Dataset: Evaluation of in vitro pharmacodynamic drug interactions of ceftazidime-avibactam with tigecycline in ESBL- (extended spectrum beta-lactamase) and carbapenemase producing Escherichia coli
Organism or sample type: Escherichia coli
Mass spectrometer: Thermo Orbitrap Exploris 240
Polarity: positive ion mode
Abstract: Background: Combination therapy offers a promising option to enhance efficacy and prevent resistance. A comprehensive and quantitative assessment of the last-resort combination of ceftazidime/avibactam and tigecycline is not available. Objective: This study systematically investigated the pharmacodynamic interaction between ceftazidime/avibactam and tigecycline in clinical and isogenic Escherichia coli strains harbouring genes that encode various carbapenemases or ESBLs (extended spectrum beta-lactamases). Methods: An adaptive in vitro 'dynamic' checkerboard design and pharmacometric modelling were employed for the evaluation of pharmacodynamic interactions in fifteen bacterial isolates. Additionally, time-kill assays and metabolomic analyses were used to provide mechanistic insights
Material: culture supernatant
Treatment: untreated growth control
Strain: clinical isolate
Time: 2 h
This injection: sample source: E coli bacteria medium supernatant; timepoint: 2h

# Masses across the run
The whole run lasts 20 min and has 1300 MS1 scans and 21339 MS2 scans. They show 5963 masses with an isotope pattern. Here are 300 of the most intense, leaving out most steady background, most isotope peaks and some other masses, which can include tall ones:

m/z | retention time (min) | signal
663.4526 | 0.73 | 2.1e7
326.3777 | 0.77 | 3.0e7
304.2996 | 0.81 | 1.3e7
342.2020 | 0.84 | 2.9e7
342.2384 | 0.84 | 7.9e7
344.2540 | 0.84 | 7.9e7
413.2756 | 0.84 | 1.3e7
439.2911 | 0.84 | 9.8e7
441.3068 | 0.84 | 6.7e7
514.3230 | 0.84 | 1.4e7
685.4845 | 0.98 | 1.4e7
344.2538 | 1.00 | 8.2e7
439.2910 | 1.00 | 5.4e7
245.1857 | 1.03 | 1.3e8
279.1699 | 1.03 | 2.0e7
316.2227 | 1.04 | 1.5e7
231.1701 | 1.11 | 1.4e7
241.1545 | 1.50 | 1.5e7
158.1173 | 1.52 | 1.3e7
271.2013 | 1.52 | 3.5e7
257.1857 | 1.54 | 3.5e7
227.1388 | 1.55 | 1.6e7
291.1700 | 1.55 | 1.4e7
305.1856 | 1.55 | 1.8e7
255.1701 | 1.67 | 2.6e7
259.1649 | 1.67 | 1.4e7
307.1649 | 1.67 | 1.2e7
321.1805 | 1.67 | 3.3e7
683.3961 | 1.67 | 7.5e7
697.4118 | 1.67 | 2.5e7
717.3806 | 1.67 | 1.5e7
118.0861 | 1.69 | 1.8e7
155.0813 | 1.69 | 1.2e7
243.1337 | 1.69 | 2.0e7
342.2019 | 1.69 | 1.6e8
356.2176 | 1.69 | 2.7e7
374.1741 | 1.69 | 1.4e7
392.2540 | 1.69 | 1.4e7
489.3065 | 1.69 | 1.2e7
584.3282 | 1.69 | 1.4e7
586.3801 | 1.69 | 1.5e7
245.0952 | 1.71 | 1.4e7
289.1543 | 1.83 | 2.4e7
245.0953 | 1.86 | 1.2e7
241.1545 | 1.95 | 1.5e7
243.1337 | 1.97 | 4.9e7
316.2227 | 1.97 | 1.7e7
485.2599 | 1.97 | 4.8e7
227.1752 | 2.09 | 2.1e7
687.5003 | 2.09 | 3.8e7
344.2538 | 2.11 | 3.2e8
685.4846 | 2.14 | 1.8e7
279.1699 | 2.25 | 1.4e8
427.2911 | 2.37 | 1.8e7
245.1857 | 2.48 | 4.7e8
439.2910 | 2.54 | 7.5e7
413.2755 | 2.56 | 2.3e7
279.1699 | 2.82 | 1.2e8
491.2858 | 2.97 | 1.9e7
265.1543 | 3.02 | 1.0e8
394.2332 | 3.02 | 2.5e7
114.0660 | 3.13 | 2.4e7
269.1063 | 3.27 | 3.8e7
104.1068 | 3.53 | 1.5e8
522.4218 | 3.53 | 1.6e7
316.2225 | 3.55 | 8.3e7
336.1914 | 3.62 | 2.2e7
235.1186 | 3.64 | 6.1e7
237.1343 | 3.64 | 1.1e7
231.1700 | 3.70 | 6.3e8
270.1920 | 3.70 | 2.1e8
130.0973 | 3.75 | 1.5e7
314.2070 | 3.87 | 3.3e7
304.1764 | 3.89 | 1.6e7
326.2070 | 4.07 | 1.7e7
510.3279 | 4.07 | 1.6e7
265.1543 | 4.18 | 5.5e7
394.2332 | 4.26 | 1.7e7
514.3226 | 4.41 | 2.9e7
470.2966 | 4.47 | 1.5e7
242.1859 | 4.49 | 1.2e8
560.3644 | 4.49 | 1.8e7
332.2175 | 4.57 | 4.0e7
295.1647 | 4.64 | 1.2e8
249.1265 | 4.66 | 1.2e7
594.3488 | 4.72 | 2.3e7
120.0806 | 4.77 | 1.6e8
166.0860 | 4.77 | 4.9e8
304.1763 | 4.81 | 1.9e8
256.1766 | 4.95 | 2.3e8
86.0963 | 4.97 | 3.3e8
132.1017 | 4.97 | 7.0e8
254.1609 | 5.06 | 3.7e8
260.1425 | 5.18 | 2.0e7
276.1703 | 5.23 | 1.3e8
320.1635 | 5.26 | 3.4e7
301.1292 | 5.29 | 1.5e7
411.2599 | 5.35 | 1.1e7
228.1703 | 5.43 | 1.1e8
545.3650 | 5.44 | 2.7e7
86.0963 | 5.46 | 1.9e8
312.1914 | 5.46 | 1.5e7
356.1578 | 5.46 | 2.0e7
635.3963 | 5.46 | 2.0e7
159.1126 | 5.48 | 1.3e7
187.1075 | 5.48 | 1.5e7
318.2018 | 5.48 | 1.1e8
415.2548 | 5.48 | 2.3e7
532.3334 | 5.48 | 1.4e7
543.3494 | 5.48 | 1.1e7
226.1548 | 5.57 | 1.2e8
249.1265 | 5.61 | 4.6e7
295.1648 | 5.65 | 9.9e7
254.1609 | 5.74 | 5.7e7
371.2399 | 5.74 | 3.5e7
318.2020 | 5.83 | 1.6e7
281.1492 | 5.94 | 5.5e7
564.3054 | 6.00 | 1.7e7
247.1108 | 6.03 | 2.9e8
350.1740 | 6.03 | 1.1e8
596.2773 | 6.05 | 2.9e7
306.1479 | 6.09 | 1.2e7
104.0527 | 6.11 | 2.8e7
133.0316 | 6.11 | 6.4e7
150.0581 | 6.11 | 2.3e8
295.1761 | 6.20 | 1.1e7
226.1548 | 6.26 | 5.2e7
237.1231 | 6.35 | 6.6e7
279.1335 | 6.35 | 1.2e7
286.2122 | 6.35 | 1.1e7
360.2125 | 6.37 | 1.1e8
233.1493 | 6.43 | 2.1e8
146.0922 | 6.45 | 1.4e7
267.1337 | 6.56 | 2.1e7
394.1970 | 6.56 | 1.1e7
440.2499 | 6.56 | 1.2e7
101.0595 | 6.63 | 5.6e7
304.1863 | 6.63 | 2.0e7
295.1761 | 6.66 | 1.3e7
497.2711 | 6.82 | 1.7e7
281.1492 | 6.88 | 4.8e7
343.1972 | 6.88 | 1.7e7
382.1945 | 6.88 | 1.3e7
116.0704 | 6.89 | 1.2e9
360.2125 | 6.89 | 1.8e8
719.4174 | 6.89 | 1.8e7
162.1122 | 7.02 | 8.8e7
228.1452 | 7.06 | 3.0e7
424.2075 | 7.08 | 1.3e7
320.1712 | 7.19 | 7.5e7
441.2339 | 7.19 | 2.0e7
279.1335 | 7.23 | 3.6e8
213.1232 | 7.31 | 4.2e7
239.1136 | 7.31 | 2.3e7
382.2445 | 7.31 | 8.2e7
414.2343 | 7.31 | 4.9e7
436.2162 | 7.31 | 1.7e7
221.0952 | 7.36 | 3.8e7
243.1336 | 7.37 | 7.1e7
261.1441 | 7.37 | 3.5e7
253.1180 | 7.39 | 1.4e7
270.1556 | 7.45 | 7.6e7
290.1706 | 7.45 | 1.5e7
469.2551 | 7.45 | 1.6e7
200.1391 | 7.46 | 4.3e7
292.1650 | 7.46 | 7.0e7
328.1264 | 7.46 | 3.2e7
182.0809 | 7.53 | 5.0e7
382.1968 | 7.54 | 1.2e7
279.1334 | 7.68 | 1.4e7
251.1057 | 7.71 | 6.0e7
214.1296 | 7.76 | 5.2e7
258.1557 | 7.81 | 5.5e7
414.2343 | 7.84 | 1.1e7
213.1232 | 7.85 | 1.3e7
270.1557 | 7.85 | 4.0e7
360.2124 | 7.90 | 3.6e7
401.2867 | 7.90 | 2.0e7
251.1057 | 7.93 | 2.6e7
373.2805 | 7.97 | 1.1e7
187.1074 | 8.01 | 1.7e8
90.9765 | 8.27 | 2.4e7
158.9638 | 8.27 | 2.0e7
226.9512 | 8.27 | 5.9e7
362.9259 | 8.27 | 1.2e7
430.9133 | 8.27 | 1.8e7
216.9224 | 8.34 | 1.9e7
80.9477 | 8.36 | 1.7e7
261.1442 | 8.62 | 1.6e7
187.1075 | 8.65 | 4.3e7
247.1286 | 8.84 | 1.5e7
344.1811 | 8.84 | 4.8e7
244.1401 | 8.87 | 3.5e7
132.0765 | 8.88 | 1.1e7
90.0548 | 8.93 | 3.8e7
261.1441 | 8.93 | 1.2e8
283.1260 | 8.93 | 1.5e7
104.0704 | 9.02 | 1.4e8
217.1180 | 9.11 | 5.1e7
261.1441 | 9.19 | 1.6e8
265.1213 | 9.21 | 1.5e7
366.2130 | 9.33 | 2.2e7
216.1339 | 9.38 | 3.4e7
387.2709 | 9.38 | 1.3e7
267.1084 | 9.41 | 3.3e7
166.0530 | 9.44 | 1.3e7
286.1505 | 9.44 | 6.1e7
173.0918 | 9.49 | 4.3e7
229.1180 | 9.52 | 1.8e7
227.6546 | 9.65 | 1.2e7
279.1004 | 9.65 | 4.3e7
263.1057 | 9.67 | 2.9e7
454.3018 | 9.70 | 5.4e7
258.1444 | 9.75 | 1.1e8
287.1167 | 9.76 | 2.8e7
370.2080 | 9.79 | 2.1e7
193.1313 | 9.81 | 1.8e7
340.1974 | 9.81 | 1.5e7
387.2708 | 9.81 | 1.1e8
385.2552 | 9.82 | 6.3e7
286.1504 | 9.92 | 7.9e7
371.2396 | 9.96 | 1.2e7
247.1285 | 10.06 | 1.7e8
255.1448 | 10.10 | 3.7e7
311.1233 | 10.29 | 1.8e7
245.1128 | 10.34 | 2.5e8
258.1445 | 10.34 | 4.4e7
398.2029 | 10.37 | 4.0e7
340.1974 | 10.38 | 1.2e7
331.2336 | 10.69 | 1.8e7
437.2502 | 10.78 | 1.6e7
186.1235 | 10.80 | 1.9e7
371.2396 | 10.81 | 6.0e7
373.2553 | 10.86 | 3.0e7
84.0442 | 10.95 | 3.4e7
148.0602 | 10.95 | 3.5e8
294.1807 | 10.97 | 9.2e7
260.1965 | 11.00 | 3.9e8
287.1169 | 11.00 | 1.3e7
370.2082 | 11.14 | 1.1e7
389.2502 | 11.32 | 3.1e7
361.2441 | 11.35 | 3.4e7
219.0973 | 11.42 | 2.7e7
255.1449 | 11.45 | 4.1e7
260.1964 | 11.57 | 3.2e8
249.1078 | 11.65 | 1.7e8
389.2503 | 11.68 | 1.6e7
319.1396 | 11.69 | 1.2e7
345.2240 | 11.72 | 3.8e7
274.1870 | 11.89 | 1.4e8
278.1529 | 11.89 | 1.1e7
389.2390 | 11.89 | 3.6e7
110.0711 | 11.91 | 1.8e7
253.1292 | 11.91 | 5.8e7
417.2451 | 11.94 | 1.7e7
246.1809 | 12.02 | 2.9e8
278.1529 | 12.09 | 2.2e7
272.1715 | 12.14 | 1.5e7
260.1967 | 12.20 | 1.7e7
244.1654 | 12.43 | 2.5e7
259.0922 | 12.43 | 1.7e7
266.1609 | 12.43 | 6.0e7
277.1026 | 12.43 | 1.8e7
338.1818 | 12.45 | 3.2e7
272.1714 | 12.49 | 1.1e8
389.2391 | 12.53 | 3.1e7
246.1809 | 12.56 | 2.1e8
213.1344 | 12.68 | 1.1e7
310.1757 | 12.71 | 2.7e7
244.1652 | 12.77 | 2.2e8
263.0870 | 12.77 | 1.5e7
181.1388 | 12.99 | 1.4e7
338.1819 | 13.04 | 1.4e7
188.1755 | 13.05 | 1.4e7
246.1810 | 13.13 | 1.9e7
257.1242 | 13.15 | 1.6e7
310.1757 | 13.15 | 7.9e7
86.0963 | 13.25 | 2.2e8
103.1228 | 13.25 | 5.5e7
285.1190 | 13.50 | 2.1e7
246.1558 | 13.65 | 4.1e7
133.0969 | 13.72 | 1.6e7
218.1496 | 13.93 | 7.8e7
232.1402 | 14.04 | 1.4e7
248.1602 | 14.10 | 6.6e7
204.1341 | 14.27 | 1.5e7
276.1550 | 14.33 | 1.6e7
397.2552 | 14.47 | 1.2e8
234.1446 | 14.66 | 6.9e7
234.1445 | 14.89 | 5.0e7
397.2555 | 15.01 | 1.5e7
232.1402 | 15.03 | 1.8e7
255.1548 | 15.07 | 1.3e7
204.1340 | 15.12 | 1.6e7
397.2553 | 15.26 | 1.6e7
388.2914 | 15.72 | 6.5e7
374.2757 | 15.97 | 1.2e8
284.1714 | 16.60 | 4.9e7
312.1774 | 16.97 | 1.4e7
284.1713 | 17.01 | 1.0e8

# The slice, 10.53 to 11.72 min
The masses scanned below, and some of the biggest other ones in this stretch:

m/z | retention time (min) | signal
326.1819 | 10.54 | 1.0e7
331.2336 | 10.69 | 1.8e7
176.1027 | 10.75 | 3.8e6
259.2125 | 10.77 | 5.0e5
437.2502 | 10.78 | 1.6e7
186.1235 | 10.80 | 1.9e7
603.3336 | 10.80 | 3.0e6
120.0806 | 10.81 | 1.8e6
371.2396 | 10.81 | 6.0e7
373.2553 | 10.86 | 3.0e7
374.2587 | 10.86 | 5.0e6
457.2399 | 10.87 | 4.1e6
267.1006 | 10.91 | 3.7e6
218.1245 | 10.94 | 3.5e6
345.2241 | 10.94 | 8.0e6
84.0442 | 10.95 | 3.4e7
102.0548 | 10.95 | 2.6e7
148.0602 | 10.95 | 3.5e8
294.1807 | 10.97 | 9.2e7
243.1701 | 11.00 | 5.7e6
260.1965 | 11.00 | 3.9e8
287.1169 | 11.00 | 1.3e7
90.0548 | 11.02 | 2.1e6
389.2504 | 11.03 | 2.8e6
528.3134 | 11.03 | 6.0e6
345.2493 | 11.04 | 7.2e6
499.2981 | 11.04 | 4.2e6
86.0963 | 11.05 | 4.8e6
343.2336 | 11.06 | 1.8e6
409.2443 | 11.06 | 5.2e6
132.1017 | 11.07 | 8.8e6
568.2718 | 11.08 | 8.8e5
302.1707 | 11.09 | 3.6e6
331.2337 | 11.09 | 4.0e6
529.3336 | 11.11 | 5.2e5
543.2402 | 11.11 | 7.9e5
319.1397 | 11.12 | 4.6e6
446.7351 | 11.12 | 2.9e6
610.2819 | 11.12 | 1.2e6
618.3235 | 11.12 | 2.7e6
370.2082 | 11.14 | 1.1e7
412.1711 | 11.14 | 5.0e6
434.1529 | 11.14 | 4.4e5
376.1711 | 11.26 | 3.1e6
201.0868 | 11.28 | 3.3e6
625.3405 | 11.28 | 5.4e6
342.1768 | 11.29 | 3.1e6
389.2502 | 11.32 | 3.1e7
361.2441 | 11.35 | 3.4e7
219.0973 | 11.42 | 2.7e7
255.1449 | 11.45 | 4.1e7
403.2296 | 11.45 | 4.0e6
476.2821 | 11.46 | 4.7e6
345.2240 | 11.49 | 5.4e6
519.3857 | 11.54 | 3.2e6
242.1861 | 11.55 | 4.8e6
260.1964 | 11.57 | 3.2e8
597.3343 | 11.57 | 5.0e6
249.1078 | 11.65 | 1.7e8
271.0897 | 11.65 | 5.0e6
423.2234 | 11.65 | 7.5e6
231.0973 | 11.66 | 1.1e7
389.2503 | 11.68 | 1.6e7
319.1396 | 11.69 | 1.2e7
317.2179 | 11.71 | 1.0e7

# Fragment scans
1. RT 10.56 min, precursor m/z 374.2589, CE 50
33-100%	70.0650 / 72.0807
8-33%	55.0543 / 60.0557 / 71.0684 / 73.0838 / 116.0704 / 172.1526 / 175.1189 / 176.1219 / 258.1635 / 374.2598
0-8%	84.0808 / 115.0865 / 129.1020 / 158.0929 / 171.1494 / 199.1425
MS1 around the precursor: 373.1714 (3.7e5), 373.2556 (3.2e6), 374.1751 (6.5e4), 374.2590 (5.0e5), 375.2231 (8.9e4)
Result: Tentatively Val-Val-Arg, CC(C)C(N)C(=O)NC(C(=O)NC(CCCN=C(N)N)C(=O)O)C(C)C or a related isomer (C16H32N6O4, [M+H]+). The selected precursor is its M+1 isotope peak. (p = 0.51)

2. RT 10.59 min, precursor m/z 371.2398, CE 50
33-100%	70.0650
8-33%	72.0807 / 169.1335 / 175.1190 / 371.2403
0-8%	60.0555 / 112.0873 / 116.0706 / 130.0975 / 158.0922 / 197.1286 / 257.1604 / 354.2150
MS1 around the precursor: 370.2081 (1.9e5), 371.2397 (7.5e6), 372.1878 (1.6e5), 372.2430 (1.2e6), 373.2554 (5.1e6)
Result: Tentatively prolylvalylarginine, CC(C)C(NC(=O)C1CCCN1)C(=O)NC(CCCN=C(N)N)C(=O)O or a related isomer (C16H30N6O4, [M+H]+). (p = 0.66). Class: Polypeptides.
Peak assignments:
  70.0650: C4H8N+
  72.0807: C4H10N+
  116.0706: C5H10NO2+
  158.0922: C6H12N3O2+
  169.1335: C9H17N2O+
  175.1190: C6H15N4O2+ loss of C10H16N2O2
  197.1286: C10H17N2O2+ loss of C6H14N4O2
  371.2403: C16H31N6O4+ precursor

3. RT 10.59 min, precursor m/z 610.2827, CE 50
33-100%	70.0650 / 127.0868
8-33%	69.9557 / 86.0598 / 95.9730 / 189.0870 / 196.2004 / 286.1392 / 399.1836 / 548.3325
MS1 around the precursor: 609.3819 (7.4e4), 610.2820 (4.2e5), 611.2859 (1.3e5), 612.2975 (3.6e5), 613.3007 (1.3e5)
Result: Tentatively NCC(=O)N1CCCC1C(=O)N1CC(O)CC1C(=O)NCC(=O)N1CCCC1C(=O)N1CC(O)CC1C(=O)NCC(=O)O or a related isomer (C26H39N7O10, [M+H]+). (p = 0.52).
Peak assignments:
  70.0650: C4H8N+
  86.0598: C4H8NO+
  127.0868: C6H11N2O+
  189.0870: C7H13N2O4+
  286.1392: C12H20N3O5+
  399.1836: C12H27N6O9+

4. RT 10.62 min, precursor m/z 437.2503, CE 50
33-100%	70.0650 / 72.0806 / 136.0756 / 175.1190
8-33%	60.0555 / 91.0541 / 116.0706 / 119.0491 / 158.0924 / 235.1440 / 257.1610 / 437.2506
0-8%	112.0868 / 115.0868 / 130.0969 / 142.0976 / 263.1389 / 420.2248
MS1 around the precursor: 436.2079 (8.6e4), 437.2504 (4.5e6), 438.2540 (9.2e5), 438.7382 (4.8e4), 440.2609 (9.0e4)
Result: Tentatively Tyr-Val-Arg, CC(C)C(NC(=O)C(N)Cc1ccc(O)cc1)C(=O)NC(CCCN=C(N)N)C(=O)O or a related isomer (C20H32N6O5, [M+H]+). (p = 0.52).
Peak assignments:
  70.0650: C4H8N+
  72.0806: C4H10N+
  91.0541: C7H7+
  112.0868: C5H10N3+
  115.0868: C5H11N2O+
  116.0706: C5H10NO2+
  119.0491: C8H7O+
  130.0969: C5H12N3O+
  136.0756: C8H10NO+
  142.0976: C6H12N3O+
  158.0924: C6H12N3O2+
  175.1190: C6H15N4O2+
  235.1440: C13H19N2O2+
  257.1610: C11H21N4O3+ loss of C9H12N2O2
  263.1389: C14H19N2O3+ loss of C6H14N4O2
  420.2248: C20H30N5O5+ loss of NH3
  437.2506: C20H33N6O5+ precursor
Ranked candidates for C20H32N6O5 [M+H]+:
  Tyr-Val-Arg, CC(C)C(NC(=O)C(N)Cc1ccc(O)cc1)C(=O)NC(CCCN=C(N)N)C(=O)O (0.24)
  other (0.76)

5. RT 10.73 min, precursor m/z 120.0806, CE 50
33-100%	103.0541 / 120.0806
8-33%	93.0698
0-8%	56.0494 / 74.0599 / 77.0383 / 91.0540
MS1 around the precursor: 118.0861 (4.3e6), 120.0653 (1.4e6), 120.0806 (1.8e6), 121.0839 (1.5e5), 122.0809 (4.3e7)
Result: The ion is C8H10N+. Possibly formed in the source. (p = 1.00).
Peak assignments:
  56.0494: C3H6N+ loss of C5H4
  77.0383: C6H5+ loss of C2H5N
  91.0540: C7H7+ loss of CH3N
  93.0698: C7H9+ loss of HCN
  103.0541: C8H7+ loss of NH3
  120.0806: C8H10N+ precursor

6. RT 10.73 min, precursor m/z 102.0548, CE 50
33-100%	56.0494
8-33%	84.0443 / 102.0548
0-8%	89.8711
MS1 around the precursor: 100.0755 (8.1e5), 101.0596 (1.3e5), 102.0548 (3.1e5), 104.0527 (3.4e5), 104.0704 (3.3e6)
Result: The ion is C4H8NO2+. Possibly formed in the source. (p = 1.00).
Peak assignments:
  56.0494: C3H6N+ loss of CH2O2
  84.0443: C4H6NO+ loss of H2O
  102.0548: C4H8NO2+ precursor

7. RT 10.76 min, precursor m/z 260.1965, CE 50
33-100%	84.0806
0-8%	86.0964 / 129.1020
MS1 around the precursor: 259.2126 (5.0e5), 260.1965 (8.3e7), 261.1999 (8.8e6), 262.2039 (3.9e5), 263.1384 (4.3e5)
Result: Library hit: H-Lys-Leu-OH; C12H25N3O3; [M+H]+; CC(C)CC(NC(=O)C(N)CCCCN)C(=O)O. Stereochemistry is not determined.
Peak assignments:
  84.0806: C5H10N+ loss of C7H16N2O3
  86.0964: C5H12N+ loss of C7H14N2O3
  129.1020: C6H13N2O+ loss of C6H13NO2

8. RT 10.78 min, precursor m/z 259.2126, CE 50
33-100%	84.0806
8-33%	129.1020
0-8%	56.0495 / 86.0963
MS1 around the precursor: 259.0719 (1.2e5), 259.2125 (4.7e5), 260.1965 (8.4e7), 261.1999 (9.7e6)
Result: C12H27N4O2+; most likely C12H26N4O2 as [M+H]+. No structure assigned. (p = 0.96).
Peak assignments:
  84.0806: C5H10N+ loss of C7H17N3O2
  129.1020: C6H13N2O+ loss of C6H14N2O
Ranked candidates for C12H26N4O2 [M+H]+:
  CC(C)CC(NC(=O)C(N)CCCCN)C(N)=O (in silico) (0.12)
  other (0.88)

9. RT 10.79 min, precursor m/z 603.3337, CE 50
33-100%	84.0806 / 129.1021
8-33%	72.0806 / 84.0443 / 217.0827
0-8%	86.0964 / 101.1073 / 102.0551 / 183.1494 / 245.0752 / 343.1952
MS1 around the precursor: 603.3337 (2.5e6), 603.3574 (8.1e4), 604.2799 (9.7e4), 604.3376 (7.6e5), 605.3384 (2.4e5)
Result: C26H47N6O10+; most likely C26H46N6O10 as [M+H]+. No structure assigned. (p = 0.97).
Peak assignments:
  72.0806: C4H10N+
  84.0443: C4H6NO+
  84.0806: C5H10N+
  86.0964: C5H12N+
  102.0551: C4H8NO2+
  129.1021: C6H13N2O+
  183.1494: C10H19N2O+

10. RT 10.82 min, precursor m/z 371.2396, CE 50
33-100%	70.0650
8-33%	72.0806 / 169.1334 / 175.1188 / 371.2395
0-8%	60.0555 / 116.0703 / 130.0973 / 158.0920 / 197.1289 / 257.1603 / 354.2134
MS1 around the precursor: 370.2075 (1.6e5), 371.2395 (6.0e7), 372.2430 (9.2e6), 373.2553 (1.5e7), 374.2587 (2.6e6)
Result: The ion is C16H31N6O4+. (p = 1.00).
Peak assignments:
  70.0650: C4H8N+
  72.0806: C4H10N+
  116.0703: C5H10NO2+
  158.0920: C6H12N3O2+
  169.1334: C9H17N2O+
  175.1188: C6H15N4O2+ loss of C10H16N2O2
  197.1289: C10H17N2O2+ loss of C6H14N4O2
  371.2395: C16H31N6O4+ precursor

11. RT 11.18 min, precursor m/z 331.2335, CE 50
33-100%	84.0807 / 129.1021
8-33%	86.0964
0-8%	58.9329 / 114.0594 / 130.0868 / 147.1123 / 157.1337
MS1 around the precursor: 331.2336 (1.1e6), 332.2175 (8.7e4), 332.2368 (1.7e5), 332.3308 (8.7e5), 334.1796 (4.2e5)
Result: C15H31N4O4+; most likely C15H30N4O4 as [M+H]+. No structure assigned. (p = 0.99).
Peak assignments:
  84.0807: C5H10N+
  86.0964: C5H12N+
  129.1021: C6H13N2O+
  130.0868: C6H12NO2+
  147.1123: C6H15N2O2+ loss of C9H16N2O2
  157.1337: C8H17N2O+ loss of C7H14N2O3

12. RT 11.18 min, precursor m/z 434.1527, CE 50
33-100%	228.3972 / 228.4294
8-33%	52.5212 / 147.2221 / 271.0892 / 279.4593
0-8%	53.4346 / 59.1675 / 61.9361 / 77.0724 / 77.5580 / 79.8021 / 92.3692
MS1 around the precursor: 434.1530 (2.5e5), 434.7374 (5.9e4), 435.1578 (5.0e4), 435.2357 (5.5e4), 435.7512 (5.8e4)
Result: The ion is C18H25N3NaO8+. This ion alone may not settle the call. Some main peaks are unassigned, so the spectrum may be mixed.

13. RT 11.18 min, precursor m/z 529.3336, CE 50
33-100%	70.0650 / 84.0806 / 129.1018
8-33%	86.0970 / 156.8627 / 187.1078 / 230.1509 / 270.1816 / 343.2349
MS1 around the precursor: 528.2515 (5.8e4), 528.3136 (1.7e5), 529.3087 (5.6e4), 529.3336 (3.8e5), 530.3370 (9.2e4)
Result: Tentatively CC(C)CC(N)C(=O)N1CCCC1C(=O)NC(CCCCN)C(=O)NC(C(=O)NC(C)C(=O)O)C(C)O or a related isomer (C24H44N6O7, [M+H]+). (p = 0.51). Class: Polypeptides.
Peak assignments:
  70.0650: C4H8N+
  84.0806: C5H10N+
  86.0970: C5H12N+
  129.1018: C6H13N2O+
  187.1078: C8H15N2O3+
  270.1816: C13H24N3O3+

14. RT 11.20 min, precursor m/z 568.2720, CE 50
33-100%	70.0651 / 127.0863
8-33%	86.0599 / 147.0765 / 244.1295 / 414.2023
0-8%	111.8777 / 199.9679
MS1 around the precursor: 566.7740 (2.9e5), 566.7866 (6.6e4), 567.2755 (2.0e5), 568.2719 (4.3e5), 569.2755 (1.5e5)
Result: C24H38N7O9+; most likely C24H37N7O9 as [M+H]+. No structure assigned. (p = 0.96). Class: Polypeptides.
Peak assignments:
  70.0651: C4H8N+
  86.0599: C4H8NO+
  127.0863: C6H11N2O+
  147.0765: C5H11N2O3+
  414.2023: C22H28N3O5+ loss of C2H10N4O4
Ranked candidates for C24H37N7O9 [M+H]+:
  CC(NC(=O)C1CCCN1C(=O)CNC(=O)C1CC(O)CN1C(=O)C1CCCN1C(=O)CN)C(=O)NCC(=O)O (in silico) (0.18)
  other (0.82)

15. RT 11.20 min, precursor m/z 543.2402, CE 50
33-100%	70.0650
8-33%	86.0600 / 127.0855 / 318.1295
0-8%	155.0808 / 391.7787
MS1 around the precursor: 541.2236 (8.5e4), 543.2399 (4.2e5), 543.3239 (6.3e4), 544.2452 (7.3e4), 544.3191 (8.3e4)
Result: C22H35N6O10+; most likely C22H34N6O10 as [M+H]+. No structure assigned. (p = 0.92).
Peak assignments:
  70.0650: C4H8N+
  86.0600: C4H8NO+
  155.0808: C7H11N2O2+
  318.1295: C12H20N3O7+

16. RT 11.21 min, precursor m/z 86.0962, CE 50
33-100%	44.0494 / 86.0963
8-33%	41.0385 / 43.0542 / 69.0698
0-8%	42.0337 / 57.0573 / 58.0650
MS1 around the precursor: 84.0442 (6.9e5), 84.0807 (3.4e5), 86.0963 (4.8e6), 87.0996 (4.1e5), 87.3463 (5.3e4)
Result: The ion is C5H12N+. (p = 1.00).
Peak assignments:
  41.0385: C3H5+ loss of C2H7N
  43.0542: C3H7+ loss of C2H5N
  44.0494: C2H6N+ loss of C3H6
  69.0698: C5H9+ loss of NH3
  86.0963: C5H12N+ precursor

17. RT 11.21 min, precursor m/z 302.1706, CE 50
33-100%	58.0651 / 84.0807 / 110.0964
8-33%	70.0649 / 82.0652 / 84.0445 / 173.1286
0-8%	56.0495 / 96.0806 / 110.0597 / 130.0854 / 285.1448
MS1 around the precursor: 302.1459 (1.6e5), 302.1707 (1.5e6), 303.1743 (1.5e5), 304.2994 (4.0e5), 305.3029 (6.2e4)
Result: C13H24N3O5+; most likely C13H23N3O5 as [M+H]+. No structure assigned. (p = 0.85). Class: Carboxylic acids and derivatives.
Peak assignments:
  56.0495: C3H6N+
  58.0651: C3H8N+
  70.0649: C4H8N+
  82.0652: C5H8N+
  84.0445: C4H6NO+
  84.0807: C5H10N+
  96.0806: C6H10N+
  110.0597: C6H8NO+ loss of C7H16N2O4
  110.0964: C7H12N+ loss of C6H12N2O5
  130.0854: C6H12NO2+ loss of C7H12N2O3
  173.1286: C8H17N2O2+ loss of C5H7NO3
  285.1448: C13H21N2O5+ loss of NH3

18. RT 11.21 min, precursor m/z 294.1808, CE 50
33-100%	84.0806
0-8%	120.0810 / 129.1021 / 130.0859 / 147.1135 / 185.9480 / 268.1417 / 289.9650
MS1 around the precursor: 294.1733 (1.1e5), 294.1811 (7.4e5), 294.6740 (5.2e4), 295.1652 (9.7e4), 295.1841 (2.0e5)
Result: C15H24N3O3+; most likely C15H23N3O3 as [M+H]+. No structure assigned. (p = 0.98).
Peak assignments:
  84.0806: C5H10N+
  120.0810: C8H10N+ loss of C7H14N2O3
  130.0859: C6H12NO2+ loss of C9H12N2O
  147.1135: C6H15N2O2+ loss of C9H9NO
Ranked candidates for C15H23N3O3 [M+H]+:
  Lysylphenylalanine, NCCCCC(N)C(=O)NC(Cc1ccccc1)C(=O)O (0.52)
  phenylalanyllysine, NCCCCC(NC(=O)C(N)Cc1ccccc1)C(=O)O (0.06)
  other (0.42)

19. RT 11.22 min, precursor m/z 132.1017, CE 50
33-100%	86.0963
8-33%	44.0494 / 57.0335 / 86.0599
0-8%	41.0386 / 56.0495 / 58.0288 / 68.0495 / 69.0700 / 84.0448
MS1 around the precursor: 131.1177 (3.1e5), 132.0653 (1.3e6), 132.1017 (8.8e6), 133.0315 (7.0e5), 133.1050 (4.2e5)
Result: C6H13NO2, [M+H]+: Leucine or an isomer (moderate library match). CC(C)CC(N)C(=O)O The spectrum does not separate it from Norleucine (CCCCC(N)C(=O)O).
Peak assignments:
  41.0386: C3H5+ loss of C3H9NO2
  44.0494: C2H6N+ loss of C4H8O2
  69.0700: C5H9+ loss of CH5NO2
  86.0963: C5H12N+ loss of CH2O2

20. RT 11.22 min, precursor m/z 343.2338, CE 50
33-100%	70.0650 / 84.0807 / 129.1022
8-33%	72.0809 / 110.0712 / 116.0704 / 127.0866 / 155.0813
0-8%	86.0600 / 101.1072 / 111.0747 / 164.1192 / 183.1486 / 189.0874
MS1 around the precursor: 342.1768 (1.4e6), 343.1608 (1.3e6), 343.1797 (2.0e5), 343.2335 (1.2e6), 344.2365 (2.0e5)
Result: C16H31N4O4+; most likely C16H30N4O4 as [M+H]+. No structure assigned. (p = 0.97).
Peak assignments:
  70.0650: C4H8N+
  72.0809: C4H10N+
  84.0807: C5H10N+
  86.0600: C4H8NO+
  110.0712: C5H8N3+
  116.0704: C5H10NO2+
  127.0866: C6H11N2O+
  129.1022: C6H13N2O+
  155.0813: C7H11N2O2+ loss of C9H20N2O2
  189.0874: C7H13N2O4+ loss of C9H18N2
Ranked candidates for C16H30N4O4 [M+H]+:
  Lys-Val-Pro, CC(C)C(NC(=O)C(N)CCCCN)C(=O)N1CCCC1C(=O)O (0.38)
  Val-Lys-Pro, CC(C)C(N)C(=O)NC(CCCCN)C(=O)N1CCCC1C(=O)O (0.03)
  other (0.59)

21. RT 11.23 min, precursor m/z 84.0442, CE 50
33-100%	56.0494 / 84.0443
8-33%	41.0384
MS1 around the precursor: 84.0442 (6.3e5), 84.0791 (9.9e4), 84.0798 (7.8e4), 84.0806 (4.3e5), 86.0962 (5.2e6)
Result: This mass peaks at the same time as that of scan 6, which has this ion among its fragments, so it may be a piece broken off in the ion source. From this scan alone: The ion is C4H6NO+. (p = 1.00).
Peak assignments:
  41.0384: C3H5+ loss of HNCO
  56.0494: C3H6N+ loss of CO
  84.0443: C4H6NO+ precursor

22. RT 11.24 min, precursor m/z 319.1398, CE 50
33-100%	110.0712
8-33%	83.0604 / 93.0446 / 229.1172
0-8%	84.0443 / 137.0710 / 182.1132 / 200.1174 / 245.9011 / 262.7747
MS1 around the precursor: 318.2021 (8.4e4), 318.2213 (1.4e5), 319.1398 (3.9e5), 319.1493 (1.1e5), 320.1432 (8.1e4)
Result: C15H19N4O4+; most likely C15H18N4O4 as [M+H]+. No structure assigned. (p = 0.96).
Peak assignments:
  83.0604: C4H7N2+
  84.0443: C4H6NO+
  93.0446: C5H5N2+
  110.0712: C5H8N3+
  137.0710: C7H9N2O+ loss of C8H10N2O3
  200.1174: C12H14N3+ loss of C3H5NO4
Ranked candidates for C15H18N4O4 [M+H]+:
  histidyltyrosine, NC(Cc1cnc[nH]1)C(=O)NC(Cc1ccc(O)cc1)C(=O)O (0.46)
  YH dipeptide, NC(Cc1ccc(O)cc1)C(=O)NC(Cc1cnc[nH]1)C(=O)O (0.06)
  other (0.48)

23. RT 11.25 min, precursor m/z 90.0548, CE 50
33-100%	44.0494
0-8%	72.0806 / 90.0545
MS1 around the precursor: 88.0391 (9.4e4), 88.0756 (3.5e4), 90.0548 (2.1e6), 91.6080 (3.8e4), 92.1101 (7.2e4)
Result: The ion is C3H8NO2+. (p = 1.00).
Peak assignments:
  44.0494: C2H6N+ loss of CH2O2
  90.0545: C3H8NO2+ precursor

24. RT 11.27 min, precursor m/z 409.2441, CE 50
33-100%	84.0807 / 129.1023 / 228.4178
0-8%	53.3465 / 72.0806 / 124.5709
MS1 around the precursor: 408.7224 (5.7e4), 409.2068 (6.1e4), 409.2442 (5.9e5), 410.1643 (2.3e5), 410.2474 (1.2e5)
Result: Tentatively Lys-Val-Tyr, CC(C)C(NC(=O)C(N)CCCCN)C(=O)NC(Cc1ccc(O)cc1)C(=O)O or a related isomer (C20H32N4O5, [M+H]+). (p = 0.69).
Peak assignments:
  72.0806: C4H10N+
  84.0807: C5H10N+
  129.1023: C6H13N2O+

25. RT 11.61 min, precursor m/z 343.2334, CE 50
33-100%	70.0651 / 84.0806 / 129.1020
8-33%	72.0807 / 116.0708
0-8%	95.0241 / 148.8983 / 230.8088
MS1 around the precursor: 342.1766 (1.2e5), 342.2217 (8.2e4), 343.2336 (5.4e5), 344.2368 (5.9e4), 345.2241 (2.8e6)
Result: Tentatively Lys-Val-Pro, CC(C)C(NC(=O)C(N)CCCCN)C(=O)N1CCCC1C(=O)O or a related isomer (C16H30N4O4, [M+H]+). (p = 0.50).
Peak assignments:
  70.0651: C4H8N+
  72.0807: C4H10N+
  84.0806: C5H10N+
  95.0241: C4H3N2O+
  116.0708: C5H10NO2+
  129.1020: C6H13N2O+
Ranked candidates for C16H30N4O4 [M+H]+:
  Lys-Val-Pro, CC(C)C(NC(=O)C(N)CCCCN)C(=O)N1CCCC1C(=O)O (0.38)
  Val-Lys-Pro, CC(C)C(N)C(=O)NC(CCCCN)C(=O)N1CCCC1C(=O)O (0.03)
  other (0.59)

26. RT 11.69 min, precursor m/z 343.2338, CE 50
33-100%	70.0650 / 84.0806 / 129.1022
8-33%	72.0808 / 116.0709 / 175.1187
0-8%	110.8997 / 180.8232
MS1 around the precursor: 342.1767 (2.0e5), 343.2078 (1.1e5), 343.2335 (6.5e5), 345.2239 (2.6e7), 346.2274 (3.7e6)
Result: Tentatively Lys-Val-Pro, CC(C)C(NC(=O)C(N)CCCCN)C(=O)N1CCCC1C(=O)O or a related isomer (C16H30N4O4, [M+H]+). (p = 0.50).
Peak assignments:
  70.0650: C4H8N+
  72.0808: C4H10N+
  84.0806: C5H10N+
  116.0709: C5H10NO2+
  129.1022: C6H13N2O+
  175.1187: C6H15N4O2+ loss of C10H16O2
Ranked candidates for C16H30N4O4 [M+H]+:
  Lys-Val-Pro, CC(C)C(NC(=O)C(N)CCCCN)C(=O)N1CCCC1C(=O)O (0.38)
  Val-Lys-Pro, CC(C)C(N)C(=O)NC(CCCCN)C(=O)N1CCCC1C(=O)O (0.03)
  other (0.59)

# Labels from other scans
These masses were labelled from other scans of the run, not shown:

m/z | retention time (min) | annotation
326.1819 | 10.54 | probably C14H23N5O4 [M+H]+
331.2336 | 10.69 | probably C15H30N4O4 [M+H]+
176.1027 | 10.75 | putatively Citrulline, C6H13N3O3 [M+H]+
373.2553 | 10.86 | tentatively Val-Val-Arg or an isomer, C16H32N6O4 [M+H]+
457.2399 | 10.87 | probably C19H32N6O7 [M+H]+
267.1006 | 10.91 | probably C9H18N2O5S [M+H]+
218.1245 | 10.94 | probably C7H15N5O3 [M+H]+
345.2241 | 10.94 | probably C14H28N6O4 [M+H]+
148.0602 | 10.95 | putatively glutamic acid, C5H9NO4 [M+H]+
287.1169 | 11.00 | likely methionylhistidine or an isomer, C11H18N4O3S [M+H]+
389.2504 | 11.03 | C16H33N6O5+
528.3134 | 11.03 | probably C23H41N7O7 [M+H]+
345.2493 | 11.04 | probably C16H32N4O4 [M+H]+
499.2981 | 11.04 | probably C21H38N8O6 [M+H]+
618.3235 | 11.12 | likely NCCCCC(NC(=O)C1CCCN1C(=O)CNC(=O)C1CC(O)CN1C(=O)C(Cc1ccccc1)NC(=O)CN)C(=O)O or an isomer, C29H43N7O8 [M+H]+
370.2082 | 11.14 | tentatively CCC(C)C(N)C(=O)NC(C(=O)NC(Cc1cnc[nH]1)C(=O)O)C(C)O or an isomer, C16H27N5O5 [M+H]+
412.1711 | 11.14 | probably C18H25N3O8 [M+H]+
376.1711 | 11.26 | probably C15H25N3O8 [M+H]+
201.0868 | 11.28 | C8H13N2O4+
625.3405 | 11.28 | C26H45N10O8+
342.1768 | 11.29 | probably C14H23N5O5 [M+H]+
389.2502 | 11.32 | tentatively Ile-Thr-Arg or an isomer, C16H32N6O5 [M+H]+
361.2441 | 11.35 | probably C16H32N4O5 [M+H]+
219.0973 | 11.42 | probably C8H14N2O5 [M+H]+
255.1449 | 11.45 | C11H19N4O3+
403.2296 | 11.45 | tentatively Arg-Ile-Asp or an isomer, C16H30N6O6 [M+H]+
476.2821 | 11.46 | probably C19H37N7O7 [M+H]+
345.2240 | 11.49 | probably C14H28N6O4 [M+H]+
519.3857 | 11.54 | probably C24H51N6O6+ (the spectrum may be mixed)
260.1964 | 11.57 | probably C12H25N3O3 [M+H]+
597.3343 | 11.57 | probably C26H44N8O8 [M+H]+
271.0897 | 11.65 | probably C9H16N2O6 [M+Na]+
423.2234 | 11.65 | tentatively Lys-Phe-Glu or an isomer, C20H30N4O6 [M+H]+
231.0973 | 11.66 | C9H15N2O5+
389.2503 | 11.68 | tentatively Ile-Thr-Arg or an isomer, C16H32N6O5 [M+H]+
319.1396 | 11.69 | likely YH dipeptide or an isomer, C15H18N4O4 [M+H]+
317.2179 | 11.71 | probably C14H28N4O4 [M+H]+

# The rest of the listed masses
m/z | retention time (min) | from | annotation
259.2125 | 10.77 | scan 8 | probably C12H26N4O2 [M+H]+
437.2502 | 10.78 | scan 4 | tentatively Tyr-Val-Arg or an isomer, C20H32N6O5 [M+H]+
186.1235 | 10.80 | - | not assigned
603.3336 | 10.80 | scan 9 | probably C26H46N6O10 [M+H]+
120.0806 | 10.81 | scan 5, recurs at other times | C8H10N+ (perhaps background, or a peak's tail)
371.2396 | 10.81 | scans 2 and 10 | tentatively prolylvalylarginine or an isomer, C16H30N6O4 [M+H]+
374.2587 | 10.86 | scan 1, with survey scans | probably an isotope peak of 373.2553
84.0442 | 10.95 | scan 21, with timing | C4H6NO+, probably an in-source fragment of the molecule that gives 102.0548 (C4H8NO2+)
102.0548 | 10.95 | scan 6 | C4H8NO2+
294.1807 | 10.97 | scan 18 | probably C15H23N3O3 [M+H]+
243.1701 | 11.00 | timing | probably [M+H-NH3]+ of the molecule that gives 260.1965 (putatively H-Lys-Leu-OH or an isomer)
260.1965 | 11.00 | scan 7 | putatively H-Lys-Leu-OH or an isomer, C12H25N3O3 [M+H]+
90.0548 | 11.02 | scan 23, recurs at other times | C3H8NO2+ (perhaps background, or a peak's tail)
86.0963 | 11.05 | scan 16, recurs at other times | C5H12N+ (perhaps background, or a peak's tail)
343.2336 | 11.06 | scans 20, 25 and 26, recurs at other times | tentatively Lys-Val-Pro or an isomer, C16H30N4O4 [M+H]+ (perhaps background, or a peak's tail)
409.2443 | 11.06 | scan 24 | tentatively Lys-Val-Tyr or an isomer, C20H32N4O5 [M+H]+
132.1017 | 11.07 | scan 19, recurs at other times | tentatively Leucine or an isomer, C6H13NO2 [M+H]+ (perhaps background, or a peak's tail)
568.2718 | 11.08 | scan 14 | probably C24H37N7O9 [M+H]+
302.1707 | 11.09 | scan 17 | probably C13H23N3O5 [M+H]+
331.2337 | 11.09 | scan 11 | probably C15H30N4O4 [M+H]+
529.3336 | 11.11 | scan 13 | tentatively CC(C)CC(N)C(=O)N1CCCC1C(=O)NC(CCCCN)C(=O)NC(C(=O)NC(C)C(=O)O)C(C)O or an isomer, C24H44N6O7 [M+H]+
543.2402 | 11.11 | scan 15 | probably C22H34N6O10 [M+H]+
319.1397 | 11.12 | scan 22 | probably C15H18N4O4 [M+H]+
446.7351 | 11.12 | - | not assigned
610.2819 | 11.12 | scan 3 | tentatively NCC(=O)N1CCCC1C(=O)N1CC(O)CC1C(=O)NCC(=O)N1CCCC1C(=O)N1CC(O)CC1C(=O)NCC(=O)O or an isomer, C26H39N7O10 [M+H]+
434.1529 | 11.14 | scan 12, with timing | probably [M+Na]+ of the molecule that gives 412.1711 (C18H25N3O8)
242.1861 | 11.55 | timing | probably [M+H-H2O]+ of the molecule that gives 260.1964 (C12H25N3O3)
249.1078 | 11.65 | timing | probably [M+H]+ of the molecule that gives 271.0897 (C9H16N2O6)

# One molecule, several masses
- At 11.00 min, 2 masses probably come from one molecule, putatively H-Lys-Leu-OH or an isomer (C12H25N3O3): 260.1965 [M+H]+ and 243.1701 [M+H-NH3]+.
- At 11.14 min, 2 masses probably come from one molecule, C18H25N3O8: 412.1711 [M+H]+ and 434.1529 [M+Na]+.
- At 11.57 min, 2 masses probably come from one molecule, C12H25N3O3: 260.1964 [M+H]+ and 242.1861 [M+H-H2O]+.
- At 11.65 min, 2 masses probably come from one molecule, C9H16N2O6: 271.0897 [M+Na]+ and 249.1078 [M+H]+.